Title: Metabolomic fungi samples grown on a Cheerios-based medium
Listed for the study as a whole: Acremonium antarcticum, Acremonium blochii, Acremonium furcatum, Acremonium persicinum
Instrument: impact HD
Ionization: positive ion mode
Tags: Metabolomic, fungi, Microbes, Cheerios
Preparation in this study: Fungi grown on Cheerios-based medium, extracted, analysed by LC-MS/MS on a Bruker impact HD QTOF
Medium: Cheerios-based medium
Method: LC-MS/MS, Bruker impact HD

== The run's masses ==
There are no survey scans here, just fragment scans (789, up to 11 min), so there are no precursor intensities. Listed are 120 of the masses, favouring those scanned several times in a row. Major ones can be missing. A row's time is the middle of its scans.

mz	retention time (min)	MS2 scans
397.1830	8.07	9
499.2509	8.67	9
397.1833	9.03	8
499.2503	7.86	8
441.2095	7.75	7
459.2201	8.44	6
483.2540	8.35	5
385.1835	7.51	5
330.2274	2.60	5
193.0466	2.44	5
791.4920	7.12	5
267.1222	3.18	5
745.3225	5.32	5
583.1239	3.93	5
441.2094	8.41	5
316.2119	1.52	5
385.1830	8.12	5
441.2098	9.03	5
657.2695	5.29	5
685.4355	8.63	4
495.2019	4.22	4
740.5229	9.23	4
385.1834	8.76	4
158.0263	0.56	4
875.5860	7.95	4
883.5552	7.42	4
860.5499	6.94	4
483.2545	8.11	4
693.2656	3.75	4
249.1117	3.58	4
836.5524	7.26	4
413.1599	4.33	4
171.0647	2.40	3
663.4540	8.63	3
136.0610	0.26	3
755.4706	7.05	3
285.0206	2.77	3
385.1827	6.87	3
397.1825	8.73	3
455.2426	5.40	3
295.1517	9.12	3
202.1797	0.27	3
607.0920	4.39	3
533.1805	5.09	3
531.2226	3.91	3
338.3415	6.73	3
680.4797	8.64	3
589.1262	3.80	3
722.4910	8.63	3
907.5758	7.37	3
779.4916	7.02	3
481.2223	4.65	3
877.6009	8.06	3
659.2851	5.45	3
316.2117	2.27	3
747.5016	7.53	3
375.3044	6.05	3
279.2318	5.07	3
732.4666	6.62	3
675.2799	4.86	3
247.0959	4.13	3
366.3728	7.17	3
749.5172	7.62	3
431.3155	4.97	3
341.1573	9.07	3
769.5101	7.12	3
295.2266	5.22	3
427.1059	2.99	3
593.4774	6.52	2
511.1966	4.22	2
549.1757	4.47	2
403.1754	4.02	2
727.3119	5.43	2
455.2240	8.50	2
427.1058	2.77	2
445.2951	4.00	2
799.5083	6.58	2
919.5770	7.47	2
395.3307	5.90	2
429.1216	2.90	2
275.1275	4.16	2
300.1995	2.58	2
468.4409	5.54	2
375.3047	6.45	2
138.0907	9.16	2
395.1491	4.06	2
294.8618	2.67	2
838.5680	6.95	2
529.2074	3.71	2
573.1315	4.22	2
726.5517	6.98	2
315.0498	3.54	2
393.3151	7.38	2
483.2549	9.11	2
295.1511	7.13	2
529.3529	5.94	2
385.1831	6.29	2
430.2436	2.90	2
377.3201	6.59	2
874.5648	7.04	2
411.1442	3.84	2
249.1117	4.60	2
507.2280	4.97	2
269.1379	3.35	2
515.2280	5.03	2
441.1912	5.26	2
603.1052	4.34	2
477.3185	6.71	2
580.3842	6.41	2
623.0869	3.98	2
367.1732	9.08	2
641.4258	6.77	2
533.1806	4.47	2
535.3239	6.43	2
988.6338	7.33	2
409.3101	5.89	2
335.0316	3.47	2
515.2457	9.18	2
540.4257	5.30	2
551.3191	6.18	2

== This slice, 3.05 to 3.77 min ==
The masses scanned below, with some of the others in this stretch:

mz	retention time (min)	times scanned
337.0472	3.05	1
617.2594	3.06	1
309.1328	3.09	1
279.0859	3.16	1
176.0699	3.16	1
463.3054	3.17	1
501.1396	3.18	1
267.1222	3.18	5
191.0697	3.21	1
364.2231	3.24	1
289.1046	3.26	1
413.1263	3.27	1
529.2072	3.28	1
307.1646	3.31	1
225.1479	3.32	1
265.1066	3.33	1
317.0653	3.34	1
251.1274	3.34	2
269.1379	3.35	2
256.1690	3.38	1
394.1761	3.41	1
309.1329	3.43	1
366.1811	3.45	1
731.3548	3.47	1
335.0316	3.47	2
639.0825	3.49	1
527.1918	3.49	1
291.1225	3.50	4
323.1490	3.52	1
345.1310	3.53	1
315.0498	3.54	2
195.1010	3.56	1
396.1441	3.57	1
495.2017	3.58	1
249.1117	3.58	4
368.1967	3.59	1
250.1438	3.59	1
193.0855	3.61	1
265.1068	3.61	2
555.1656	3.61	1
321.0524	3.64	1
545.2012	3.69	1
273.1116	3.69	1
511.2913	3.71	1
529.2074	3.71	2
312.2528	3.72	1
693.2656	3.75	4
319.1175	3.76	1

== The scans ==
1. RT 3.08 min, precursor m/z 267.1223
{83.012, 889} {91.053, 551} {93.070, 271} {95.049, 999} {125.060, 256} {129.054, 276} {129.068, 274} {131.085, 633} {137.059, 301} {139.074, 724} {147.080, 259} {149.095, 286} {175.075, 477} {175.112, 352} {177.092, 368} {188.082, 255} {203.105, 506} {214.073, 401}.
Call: Ion C14H19O5+, likely [M+H]+ of C14H18O5; structure open. (p = 0.94).
Assigned peaks: 83.012 C4H3O2+ | 91.053 C7H7+ | 93.070 C7H9+ | 95.049 C6H7O+ | 125.060 C7H9O2+ | 129.054 C6H9O3+ | 131.085 C10H11+ | 139.074 C8H11O2+ | 147.080 C10H11O+ | 149.095 C10H13O+ | 175.075 C11H11O2+ (loss of C3H8O3) | 175.112 C12H15O+ (loss of C2H4O4) | 188.082 C12H12O2+• | 203.105 C13H15O2+ (loss of CH2O2 + H2O)
Candidates for C14H18O5 [M+H]+, with the chance of each: 5-hydroxyvertinolide, CC=CC=CC(=O)CC(O)C1(C)OC(=O)C(C)=C1O, p=0.11 | not listed, p=0.89

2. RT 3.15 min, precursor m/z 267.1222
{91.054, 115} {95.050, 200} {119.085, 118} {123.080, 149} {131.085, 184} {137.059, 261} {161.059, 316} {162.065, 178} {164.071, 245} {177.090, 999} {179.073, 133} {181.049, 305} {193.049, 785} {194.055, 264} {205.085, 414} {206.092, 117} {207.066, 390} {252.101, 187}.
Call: Ion formula C14H19O5+; adduct and structure open. (p = 0.99).
Assigned peaks: 91.054 C7H7+ | 95.050 C6H7O+ | 119.085 C9H11+ | 131.085 C10H11+ | 161.059 C10H9O2+ | 177.090 C11H13O2+ (loss of C3H6O3) | 181.049 C9H9O4+ (loss of C5H10O) | 193.049 C10H9O4+ (loss of C4H10O) | 205.085 C12H13O3+ (loss of C2H6O2) | 206.092 C12H14O3+•

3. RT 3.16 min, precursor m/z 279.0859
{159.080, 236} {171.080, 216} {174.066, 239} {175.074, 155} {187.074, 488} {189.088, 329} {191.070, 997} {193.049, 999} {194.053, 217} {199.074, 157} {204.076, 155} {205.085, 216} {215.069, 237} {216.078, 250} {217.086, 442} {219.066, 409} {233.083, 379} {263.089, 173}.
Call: Ion formula C14H15O6+; adduct and structure open. (p = 1.00).
Assigned peaks: 159.080 C11H11O+ | 171.080 C12H11O+ | 174.066 C11H10O2+• | 175.074 C11H11O2+ | 187.074 C12H11O2+ (loss of C2H4O4) | 191.070 C11H11O3+ (loss of C3H4O3) | 193.049 C10H9O4+ (loss of C4H6O2) | 199.074 C13H11O2+ (loss of CH4O4) | 204.076 C12H12O3+• | 205.085 C12H13O3+ (loss of C2H2O3) | 215.069 C13H11O3+ (loss of CH2O2 + H2O) | 216.078 C13H12O3+•

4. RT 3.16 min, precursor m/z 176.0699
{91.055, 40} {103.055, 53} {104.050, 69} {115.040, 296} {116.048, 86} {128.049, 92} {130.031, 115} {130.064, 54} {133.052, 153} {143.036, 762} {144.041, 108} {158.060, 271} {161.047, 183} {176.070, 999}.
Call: Ion formula C10H10NO2+; adduct and structure open. (p = 1.00).
Assigned peaks: 91.055 C7H7+ (loss of C3H3NO2) | 103.055 C8H7+ (loss of C2H3NO2) | 104.050 C7H6N+ (loss of C3H4O2) | 115.040 C8H5N+• | 116.048 C8H6N+ (loss of C2H4O2) | 128.049 C9H6N+ (loss of CH4O2) | 130.064 C9H8N+ (loss of CH2O2) | 133.052 C8H7NO+• | 143.036 C9H5NO+• | 158.060 C10H8NO+ (loss of H2O) | 161.047 C9H7NO2+• | 176.070 precursor

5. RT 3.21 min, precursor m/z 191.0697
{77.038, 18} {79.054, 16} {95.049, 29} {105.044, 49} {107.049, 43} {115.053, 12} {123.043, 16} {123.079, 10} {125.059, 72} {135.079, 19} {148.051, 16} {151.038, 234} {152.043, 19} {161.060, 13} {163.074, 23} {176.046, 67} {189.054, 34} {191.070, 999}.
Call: Ion formula C11H11O3+; adduct and structure open. (p = 1.00). Class: Benzopyrans.
Assigned peaks: 77.038 C6H5+ | 79.054 C6H7+ | 95.049 C6H7O+ (loss of C5H4O2) | 107.049 C7H7O+ (loss of C4H4O2) | 115.053 C9H7+ (loss of C2H4O3) | 125.059 C7H9O2+ (loss of C4H2O) | 135.079 C9H11O+ (loss of C2O2) | 151.038 C8H7O3+ (loss of C3H4) | 163.074 C10H11O2+ (loss of CO) | 176.046 C10H8O3+• | 191.070 precursor

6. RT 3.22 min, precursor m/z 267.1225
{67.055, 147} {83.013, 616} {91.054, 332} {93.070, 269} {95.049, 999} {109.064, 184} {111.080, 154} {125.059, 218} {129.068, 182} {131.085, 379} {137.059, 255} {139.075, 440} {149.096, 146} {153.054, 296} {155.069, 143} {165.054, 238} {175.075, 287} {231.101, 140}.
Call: Ion C14H19O5+, likely [M+H]+ of C14H18O5; structure open. (p = 0.96).
Assigned peaks: 67.055 C5H7+ | 83.013 C4H3O2+ | 91.054 C7H7+ | 93.070 C7H9+ | 95.049 C6H7O+ | 109.064 C7H9O+ | 111.080 C7H11O+ | 125.059 C7H9O2+ | 131.085 C10H11+ | 139.075 C8H11O2+ | 149.096 C10H13O+ | 153.054 C8H9O3+ | 155.069 C8H11O3+ | 165.054 C9H9O3+ | 175.075 C11H11O2+ (loss of C3H8O3) | 231.101 C14H15O3+ (loss of 2 H2O)
Candidates for C14H18O5 [M+H]+, with the chance of each: 5-hydroxyvertinolide, CC=CC=CC(=O)CC(O)C1(C)OC(=O)C(C)=C1O, p=0.11 | not listed, p=0.89

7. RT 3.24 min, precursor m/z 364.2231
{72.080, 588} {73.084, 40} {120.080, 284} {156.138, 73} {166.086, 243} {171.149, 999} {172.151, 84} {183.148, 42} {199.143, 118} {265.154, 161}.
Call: Likely Val-Val-Phe, CC(C)C(N)C(=O)NC(C(=O)NC(Cc1ccccc1)C(=O)O)C(C)C or a close isomer (C19H29N3O4, [M+H]+). (p = 0.73).
Assigned peaks: 72.080 C4H10N+ | 120.080 C8H10N+ | 156.138 C9H18NO+ | 166.086 C9H12NO2+ | 171.149 C9H19N2O+ | 183.148 C10H19N2O+ | 199.143 C10H19N2O2+ | 265.154 C14H21N2O3+ (loss of C5H9NO)

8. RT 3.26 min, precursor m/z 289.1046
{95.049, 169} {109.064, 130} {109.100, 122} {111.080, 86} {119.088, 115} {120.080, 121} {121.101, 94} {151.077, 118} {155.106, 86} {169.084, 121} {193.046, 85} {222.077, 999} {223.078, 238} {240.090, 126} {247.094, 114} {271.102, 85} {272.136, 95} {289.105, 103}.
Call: Elutes with scan 1, and together they fit one molecule, C14H18O5, as [M+H]+ there and [M+Na]+ here. From this scan alone: Losses from the precursor: C2H2O to 247.094. By mass alone: 155.106 C9H15O2+, 121.101 C9H13+, 120.080 C8H10N+, 111.080 C7H11O+, 109.100 C8H13+. No confident formula. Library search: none.

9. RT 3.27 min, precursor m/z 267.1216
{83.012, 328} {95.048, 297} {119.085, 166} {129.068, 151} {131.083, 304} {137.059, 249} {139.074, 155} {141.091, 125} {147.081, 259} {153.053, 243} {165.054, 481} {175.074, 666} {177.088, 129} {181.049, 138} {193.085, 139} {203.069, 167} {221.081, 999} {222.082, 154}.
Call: Tentative composition C14H19O5+. (p = 0.55).
Assigned peaks: 83.012 C4H3O2+ | 95.048 C6H7O+ | 119.085 C9H11+ | 139.074 C8H11O2+ | 141.091 C8H13O2+ | 147.081 C10H11O+ | 153.053 C8H9O3+ | 165.054 C9H9O3+ | 175.074 C11H11O2+ (loss of C3H8O3) | 181.049 C9H9O4+ (loss of C5H10O) | 193.085 C11H13O3+ (loss of C3H6O2) | 203.069 C12H11O3+
Candidates for C14H18O5 [M+H]+, with the chance of each: ethyl 4-(3,4-dimethoxyphenyl)-4-oxobutanoate, CCOC(=O)CCC(=O)c1ccc(OC)c(OC)c1, p=0.14 | not listed, p=0.86

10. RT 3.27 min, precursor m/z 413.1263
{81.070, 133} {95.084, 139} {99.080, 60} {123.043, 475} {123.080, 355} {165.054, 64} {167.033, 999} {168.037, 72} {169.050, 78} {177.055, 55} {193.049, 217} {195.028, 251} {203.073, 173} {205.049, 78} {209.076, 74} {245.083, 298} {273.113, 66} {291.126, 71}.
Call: Ion C19H25O8S+, likely [M+H]+ of C19H24O8S; structure open. (p = 0.95). Class: Macrolides and analogues.
Assigned peaks: 81.070 C6H9+ | 95.084 C7H11+ | 99.080 C6H11O+ | 165.054 C9H9O3+ | 167.033 C8H7O4+ | 193.049 C10H9O4+ | 195.028 C9H7O5+ | 203.073 C9H15O3S+ | 205.049 C11H9O4+ | 245.083 C11H17O4S+ | 273.113 C13H21O4S+
Candidates for C19H24O8S [M+H]+, with the chance of each: Sumalarin C, CC1CCCC(SCC(O)C(=O)O)CC(=O)c2c(O)cc(O)cc2CC(=O)O1, p=0.22 | not listed, p=0.78

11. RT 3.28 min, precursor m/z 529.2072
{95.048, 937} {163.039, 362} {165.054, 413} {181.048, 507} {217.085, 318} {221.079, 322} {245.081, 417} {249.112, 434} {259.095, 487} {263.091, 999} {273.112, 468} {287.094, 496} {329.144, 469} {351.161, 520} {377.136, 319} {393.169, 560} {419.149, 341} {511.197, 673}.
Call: Tentative formulas, best first: C29H29N4O6+ 0.26. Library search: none.

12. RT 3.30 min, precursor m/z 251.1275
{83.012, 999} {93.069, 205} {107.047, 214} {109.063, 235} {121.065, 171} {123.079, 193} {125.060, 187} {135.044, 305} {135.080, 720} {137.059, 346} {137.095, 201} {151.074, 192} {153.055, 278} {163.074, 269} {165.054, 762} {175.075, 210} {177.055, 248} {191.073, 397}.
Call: Ion formula C14H19O4+; adduct and structure open. (p = 1.00).
Assigned peaks: 83.012 C4H3O2+ | 93.069 C7H9+ | 121.065 C8H9O+ | 135.044 C8H7O2+ | 135.080 C9H11O+ | 137.095 C9H13O+ | 151.074 C9H11O2+ | 153.055 C8H9O3+ (loss of C6H10O) | 163.074 C10H11O2+ (loss of C4H8O2) | 165.054 C9H9O3+ (loss of C5H10O) | 175.075 C11H11O2+ (loss of C3H8O2) | 177.055 C10H9O3+ (loss of C4H10O)

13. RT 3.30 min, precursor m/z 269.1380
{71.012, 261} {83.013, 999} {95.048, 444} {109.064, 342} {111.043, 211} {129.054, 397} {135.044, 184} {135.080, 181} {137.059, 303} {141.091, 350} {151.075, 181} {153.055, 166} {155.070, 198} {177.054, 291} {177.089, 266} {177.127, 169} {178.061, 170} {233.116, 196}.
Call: Ion C14H21O5+, likely [M+H]+ of C14H20O5; structure open. (p = 0.94).
Assigned peaks: 71.012 C3H3O2+ | 83.013 C4H3O2+ | 95.048 C6H7O+ | 109.064 C7H9O+ | 111.043 C6H7O2+ | 129.054 C6H9O3+ | 135.044 C8H7O2+ | 135.080 C9H11O+ | 141.091 C8H13O2+ | 151.075 C9H11O2+ | 155.070 C8H11O3+ | 177.089 C11H13O2+ (loss of C3H8O3) | 177.127 C12H17O+ (loss of C2H4O4) | 178.061 C10H10O3+• | 233.116 C14H17O3+ (loss of 2 H2O)

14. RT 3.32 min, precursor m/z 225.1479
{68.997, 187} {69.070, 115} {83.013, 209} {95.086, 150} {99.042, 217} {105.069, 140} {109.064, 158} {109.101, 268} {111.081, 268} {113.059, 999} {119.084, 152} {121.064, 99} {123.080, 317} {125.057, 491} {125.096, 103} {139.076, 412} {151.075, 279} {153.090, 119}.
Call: Ion C13H21O3+, likely [M+H]+ of C13H20O3; structure open. (p = 0.95).
Assigned peaks: 68.997 C3HO2+ | 69.070 C5H9+ | 83.013 C4H3O2+ | 95.086 C7H11+ | 105.069 C8H9+ | 109.064 C7H9O+ | 109.101 C8H13+ | 111.081 C7H11O+ | 113.059 C6H9O2+ | 119.084 C9H11+ | 121.064 C8H9O+ | 125.096 C8H13O+ | 139.076 C8H11O2+ (loss of C5H10O) | 151.075 C9H11O2+ (loss of C4H10O) | 153.090 C9H13O2+ (loss of C4H8O)

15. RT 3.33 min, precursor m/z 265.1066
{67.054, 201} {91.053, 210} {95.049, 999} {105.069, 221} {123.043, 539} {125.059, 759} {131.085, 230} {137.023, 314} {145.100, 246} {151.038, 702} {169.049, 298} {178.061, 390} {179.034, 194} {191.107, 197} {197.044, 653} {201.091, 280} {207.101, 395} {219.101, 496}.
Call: Ion formula C14H17O5+; adduct and structure open. (p = 1.00).
Assigned peaks: 67.054 C5H7+ | 91.053 C7H7+ | 95.049 C6H7O+ | 105.069 C8H9+ | 125.059 C7H9O2+ | 131.085 C10H11+ | 137.023 C7H5O3+ | 145.100 C11H13+ | 151.038 C8H7O3+ | 169.049 C8H9O4+ (loss of C6H8O) | 178.061 C10H10O3+• | 179.034 C9H7O4+ (loss of C5H10O) | 191.107 C12H15O2+ (loss of C2H2O3) | 197.044 C9H9O5+ (loss of C5H8) | 201.091 C13H13O2+ (loss of CH2O2 + H2O) | 207.101 C12H15O3+ (loss of C2H2O2) | 219.101 C13H15O3+ (loss of CH2O2)

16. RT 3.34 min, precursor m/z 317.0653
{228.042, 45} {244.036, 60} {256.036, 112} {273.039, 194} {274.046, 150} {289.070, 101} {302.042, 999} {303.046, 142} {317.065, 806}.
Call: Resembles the [M+H]+ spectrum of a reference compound (COc1cc(O)c2c(O)c3c(c(O)c2c1)C(=O)C(C)=CC3=O, m/z 301.0707); the precursor differs by +O. (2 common, 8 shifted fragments) That gives C16H12O7 ([M+H]+). The formula is firmer than the structure.
Assigned peaks: 256.036 C14H8O5+• | 274.046 C14H10O6+• | 289.070 C15H13O6+ (loss of CO) | 302.042 C15H10O7+• | 317.065 precursor

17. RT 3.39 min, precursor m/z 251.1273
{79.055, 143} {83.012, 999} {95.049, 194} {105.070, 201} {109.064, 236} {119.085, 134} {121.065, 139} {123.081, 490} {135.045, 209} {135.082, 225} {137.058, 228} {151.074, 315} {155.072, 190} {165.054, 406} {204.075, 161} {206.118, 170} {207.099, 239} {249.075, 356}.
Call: Ion formula C14H19O4+; adduct and structure open. (p = 0.97).
Assigned peaks: 83.012 C4H3O2+ | 95.049 C6H7O+ | 105.070 C8H9+ | 109.064 C7H9O+ | 119.085 C9H11+ | 121.065 C8H9O+ | 151.074 C9H11O2+ | 165.054 C9H9O3+ (loss of C5H10O)

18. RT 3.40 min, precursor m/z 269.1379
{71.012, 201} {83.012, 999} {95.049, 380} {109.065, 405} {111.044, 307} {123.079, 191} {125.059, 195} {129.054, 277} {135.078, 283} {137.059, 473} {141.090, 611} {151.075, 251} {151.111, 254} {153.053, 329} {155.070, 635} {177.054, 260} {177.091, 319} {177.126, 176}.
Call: Ion C14H21O5+, likely [M+H]+ of C14H20O5; structure open. (p = 0.95).
Assigned peaks: 71.012 C3H3O2+ | 83.012 C4H3O2+ | 95.049 C6H7O+ | 109.065 C7H9O+ | 111.044 C6H7O2+ | 125.059 C7H9O2+ | 129.054 C6H9O3+ | 141.090 C8H13O2+ | 151.075 C9H11O2+ | 151.111 C10H15O+ | 153.053 C8H9O3+ | 155.070 C8H11O3+ | 177.091 C11H13O2+ (loss of C3H8O3) | 177.126 C12H17O+ (loss of C2H4O4)

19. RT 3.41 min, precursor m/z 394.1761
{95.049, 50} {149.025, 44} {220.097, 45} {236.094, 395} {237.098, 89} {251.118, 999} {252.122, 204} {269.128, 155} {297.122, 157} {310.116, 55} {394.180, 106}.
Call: [M+H]+ of C22H23N3O4; best candidate, uncertain: Fumindoline B, COc1ccc2c(c1)[nH]c1c(C=C(C)C)nc(C(=O)N3CCCC3C(=O)O)cc12. (p = 0.63). Class: Harmala alkaloids.
Assigned peaks: 95.049 C6H7O+ | 236.094 C15H12N2O+• | 251.118 C16H15N2O+ | 269.128 C16H17N2O2+ | 297.122 C17H17N2O3+ (loss of C5H7NO) | 310.116 C17H16N3O3+ (loss of C5H8O)
Candidates for C22H23N3O4 [M+H]+, with the chance of each: Fumindoline B, COc1ccc2c(c1)[nH]c1c(C=C(C)C)nc(C(=O)N3CCCC3C(=O)O)cc12, p=0.63 | not listed, p=0.37

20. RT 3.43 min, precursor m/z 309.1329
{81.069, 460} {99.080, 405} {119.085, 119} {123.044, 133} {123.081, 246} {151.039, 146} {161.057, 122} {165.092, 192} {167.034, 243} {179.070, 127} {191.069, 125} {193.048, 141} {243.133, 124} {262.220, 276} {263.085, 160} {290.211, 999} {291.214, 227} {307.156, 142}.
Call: Tentative composition C16H21O6+.

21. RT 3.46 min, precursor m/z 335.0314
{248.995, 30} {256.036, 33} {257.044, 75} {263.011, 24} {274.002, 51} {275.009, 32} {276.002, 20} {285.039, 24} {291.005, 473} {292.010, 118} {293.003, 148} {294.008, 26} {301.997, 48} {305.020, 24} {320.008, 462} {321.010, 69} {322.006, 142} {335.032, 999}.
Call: Ion C16H12ClO6+, likely [M+H]+ of C16H11ClO6; structure open. (p = 0.94).
Assigned peaks: 248.995 C12H6ClO4+ (loss of C4H6O2) | 257.044 C14H9O5+ (loss of C2H3ClO) | 263.011 C13H8ClO4+ (loss of C3H4O2) | 274.002 C14H7ClO4+• | 275.009 C14H8ClO4+ (loss of C2H4O2) | 285.039 C15H9O6+ (loss of CH3Cl) | 291.005 C14H8ClO5+ (loss of C2H4O) | 301.997 C15H7ClO5+• | 305.020 C15H10ClO5+ (loss of CH2O) | 320.008 C15H9ClO6+• | 335.032 precursor

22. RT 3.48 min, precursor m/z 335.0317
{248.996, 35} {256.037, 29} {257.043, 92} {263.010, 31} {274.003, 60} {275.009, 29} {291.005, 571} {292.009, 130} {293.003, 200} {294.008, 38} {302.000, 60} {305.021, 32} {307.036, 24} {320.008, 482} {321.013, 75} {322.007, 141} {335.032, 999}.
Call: Ion C16H12ClO6+, likely [M+H]+ of C16H11ClO6; structure open. (p = 0.94).
Assigned peaks: 257.043 C14H9O5+ (loss of C2H3ClO) | 263.010 C13H8ClO4+ (loss of C3H4O2) | 274.003 C14H7ClO4+• | 291.005 C14H8ClO5+ (loss of C2H4O) | 307.036 C15H12ClO5+ (loss of CO) | 320.008 C15H9ClO6+• | 335.032 precursor

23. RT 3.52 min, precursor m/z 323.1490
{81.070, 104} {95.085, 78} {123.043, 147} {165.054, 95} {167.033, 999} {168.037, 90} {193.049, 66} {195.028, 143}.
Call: Ion C17H23O6+, likely [M+H]+ of C17H22O6; structure open. (p = 0.98). Class: Macrolides and analogues.
Assigned peaks: 81.070 C6H9+ | 95.085 C7H11+ | 165.054 C9H9O3+ | 167.033 C8H7O4+ | 193.049 C10H9O4+ | 195.028 C9H7O5+
Candidates for C17H22O6 [M+H]+, with the chance of each: COC1CCCC(C)OC(=O)Cc2cc(O)cc(O)c2C(=O)C1, p=0.19 | not listed, p=0.81

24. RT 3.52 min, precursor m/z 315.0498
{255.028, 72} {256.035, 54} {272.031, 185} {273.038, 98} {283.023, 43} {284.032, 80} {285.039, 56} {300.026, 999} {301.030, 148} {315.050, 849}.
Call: Ion C16H11O7+, likely [M+H]+ of C16H10O7; structure open. (p = 0.88).
Assigned peaks: 272.031 C14H8O6+• | 273.038 C14H9O6+ (loss of C2H2O) | 285.039 C15H9O6+ (loss of CH2O) | 300.026 C15H8O7+• | 315.050 precursor

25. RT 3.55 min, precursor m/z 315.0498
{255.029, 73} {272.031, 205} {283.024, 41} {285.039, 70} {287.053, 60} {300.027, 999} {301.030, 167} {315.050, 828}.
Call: Tentative formulas, best first: C11H16NaO7S+ 0.20. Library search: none.

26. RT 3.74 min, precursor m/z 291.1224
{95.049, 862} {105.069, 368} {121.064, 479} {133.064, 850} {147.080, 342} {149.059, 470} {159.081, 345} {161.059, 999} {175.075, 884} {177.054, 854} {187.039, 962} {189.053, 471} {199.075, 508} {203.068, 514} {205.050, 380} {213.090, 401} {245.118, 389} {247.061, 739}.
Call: Ion formula C16H19O5+; adduct and structure open. (p = 1.00).
Assigned peaks: 95.049 C6H7O+ | 105.069 C8H9+ | 121.064 C8H9O+ | 133.064 C9H9O+ | 147.080 C10H11O+ | 149.059 C9H9O2+ | 161.059 C10H9O2+ | 175.075 C11H11O2+ | 177.054 C10H9O3+ | 187.039 C11H7O3+ | 189.053 C11H9O3+ | 199.075 C13H11O2+ (loss of C3H8O3) | 203.068 C12H11O3+ (loss of C4H8O2) | 213.090 C14H13O2+ (loss of C2H6O3)

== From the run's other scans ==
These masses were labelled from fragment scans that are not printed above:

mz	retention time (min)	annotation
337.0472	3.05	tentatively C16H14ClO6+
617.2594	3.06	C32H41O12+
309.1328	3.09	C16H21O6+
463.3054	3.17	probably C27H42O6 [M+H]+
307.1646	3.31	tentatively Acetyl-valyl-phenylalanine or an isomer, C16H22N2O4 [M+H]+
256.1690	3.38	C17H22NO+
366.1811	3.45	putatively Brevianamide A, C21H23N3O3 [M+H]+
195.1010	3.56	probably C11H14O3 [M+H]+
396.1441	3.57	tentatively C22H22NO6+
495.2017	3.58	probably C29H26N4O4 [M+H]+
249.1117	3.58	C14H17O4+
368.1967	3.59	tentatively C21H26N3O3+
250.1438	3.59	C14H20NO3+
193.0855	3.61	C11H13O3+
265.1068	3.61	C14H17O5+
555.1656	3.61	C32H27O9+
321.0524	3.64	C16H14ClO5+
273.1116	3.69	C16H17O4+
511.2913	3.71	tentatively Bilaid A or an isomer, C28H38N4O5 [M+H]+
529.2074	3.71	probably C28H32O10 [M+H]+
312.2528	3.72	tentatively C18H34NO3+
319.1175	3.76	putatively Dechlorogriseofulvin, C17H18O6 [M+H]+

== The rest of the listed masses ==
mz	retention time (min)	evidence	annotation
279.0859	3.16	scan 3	C14H15O6+
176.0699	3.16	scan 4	C10H10NO2+
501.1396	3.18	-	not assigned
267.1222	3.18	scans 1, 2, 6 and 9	probably C14H18O5 [M+H]+
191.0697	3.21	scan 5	C11H11O3+
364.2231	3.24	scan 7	likely Val-Val-Phe or an isomer, C19H29N3O4 [M+H]+
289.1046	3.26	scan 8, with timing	probably [M+Na]+ of the molecule that gives 267.1222 (C14H18O5)
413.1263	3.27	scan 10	probably C19H24O8S [M+H]+
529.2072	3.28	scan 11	not assigned
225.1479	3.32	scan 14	probably C13H20O3 [M+H]+
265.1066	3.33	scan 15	C14H17O5+
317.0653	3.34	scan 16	probably C16H12O7 [M+H]+
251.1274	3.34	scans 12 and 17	C14H19O4+
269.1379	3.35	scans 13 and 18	probably C14H20O5 [M+H]+
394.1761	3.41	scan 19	tentatively Fumindoline B, C22H23N3O4 [M+H]+
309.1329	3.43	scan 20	tentatively C16H21O6+
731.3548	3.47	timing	probably [2M+H]+ of the molecule that gives 366.1811 (putatively Brevianamide A)
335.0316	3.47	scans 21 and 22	probably C16H11ClO6 [M+H]+
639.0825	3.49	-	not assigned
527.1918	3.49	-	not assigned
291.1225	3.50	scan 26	C16H19O5+
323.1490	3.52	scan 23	probably C17H22O6 [M+H]+
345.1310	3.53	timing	probably [M+Na]+ of the molecule that gives 323.1490 (C17H22O6)
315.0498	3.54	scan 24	probably C16H10O7 [M+H]+
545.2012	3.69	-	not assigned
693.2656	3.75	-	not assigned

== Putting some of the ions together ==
- At 3.18 min, 2 masses probably come from one molecule, C14H18O5: 267.1222 [M+H]+ and 289.1046 [M+Na]+.
- At 3.45 min, 2 masses probably come from one molecule, putatively Brevianamide A (C21H23N3O3): 366.1811 [M+H]+ and 731.3548 [2M+H]+.
- At 3.52 min, 2 masses probably come from one molecule, C17H22O6: 323.1490 [M+H]+ and 345.1310 [M+Na]+.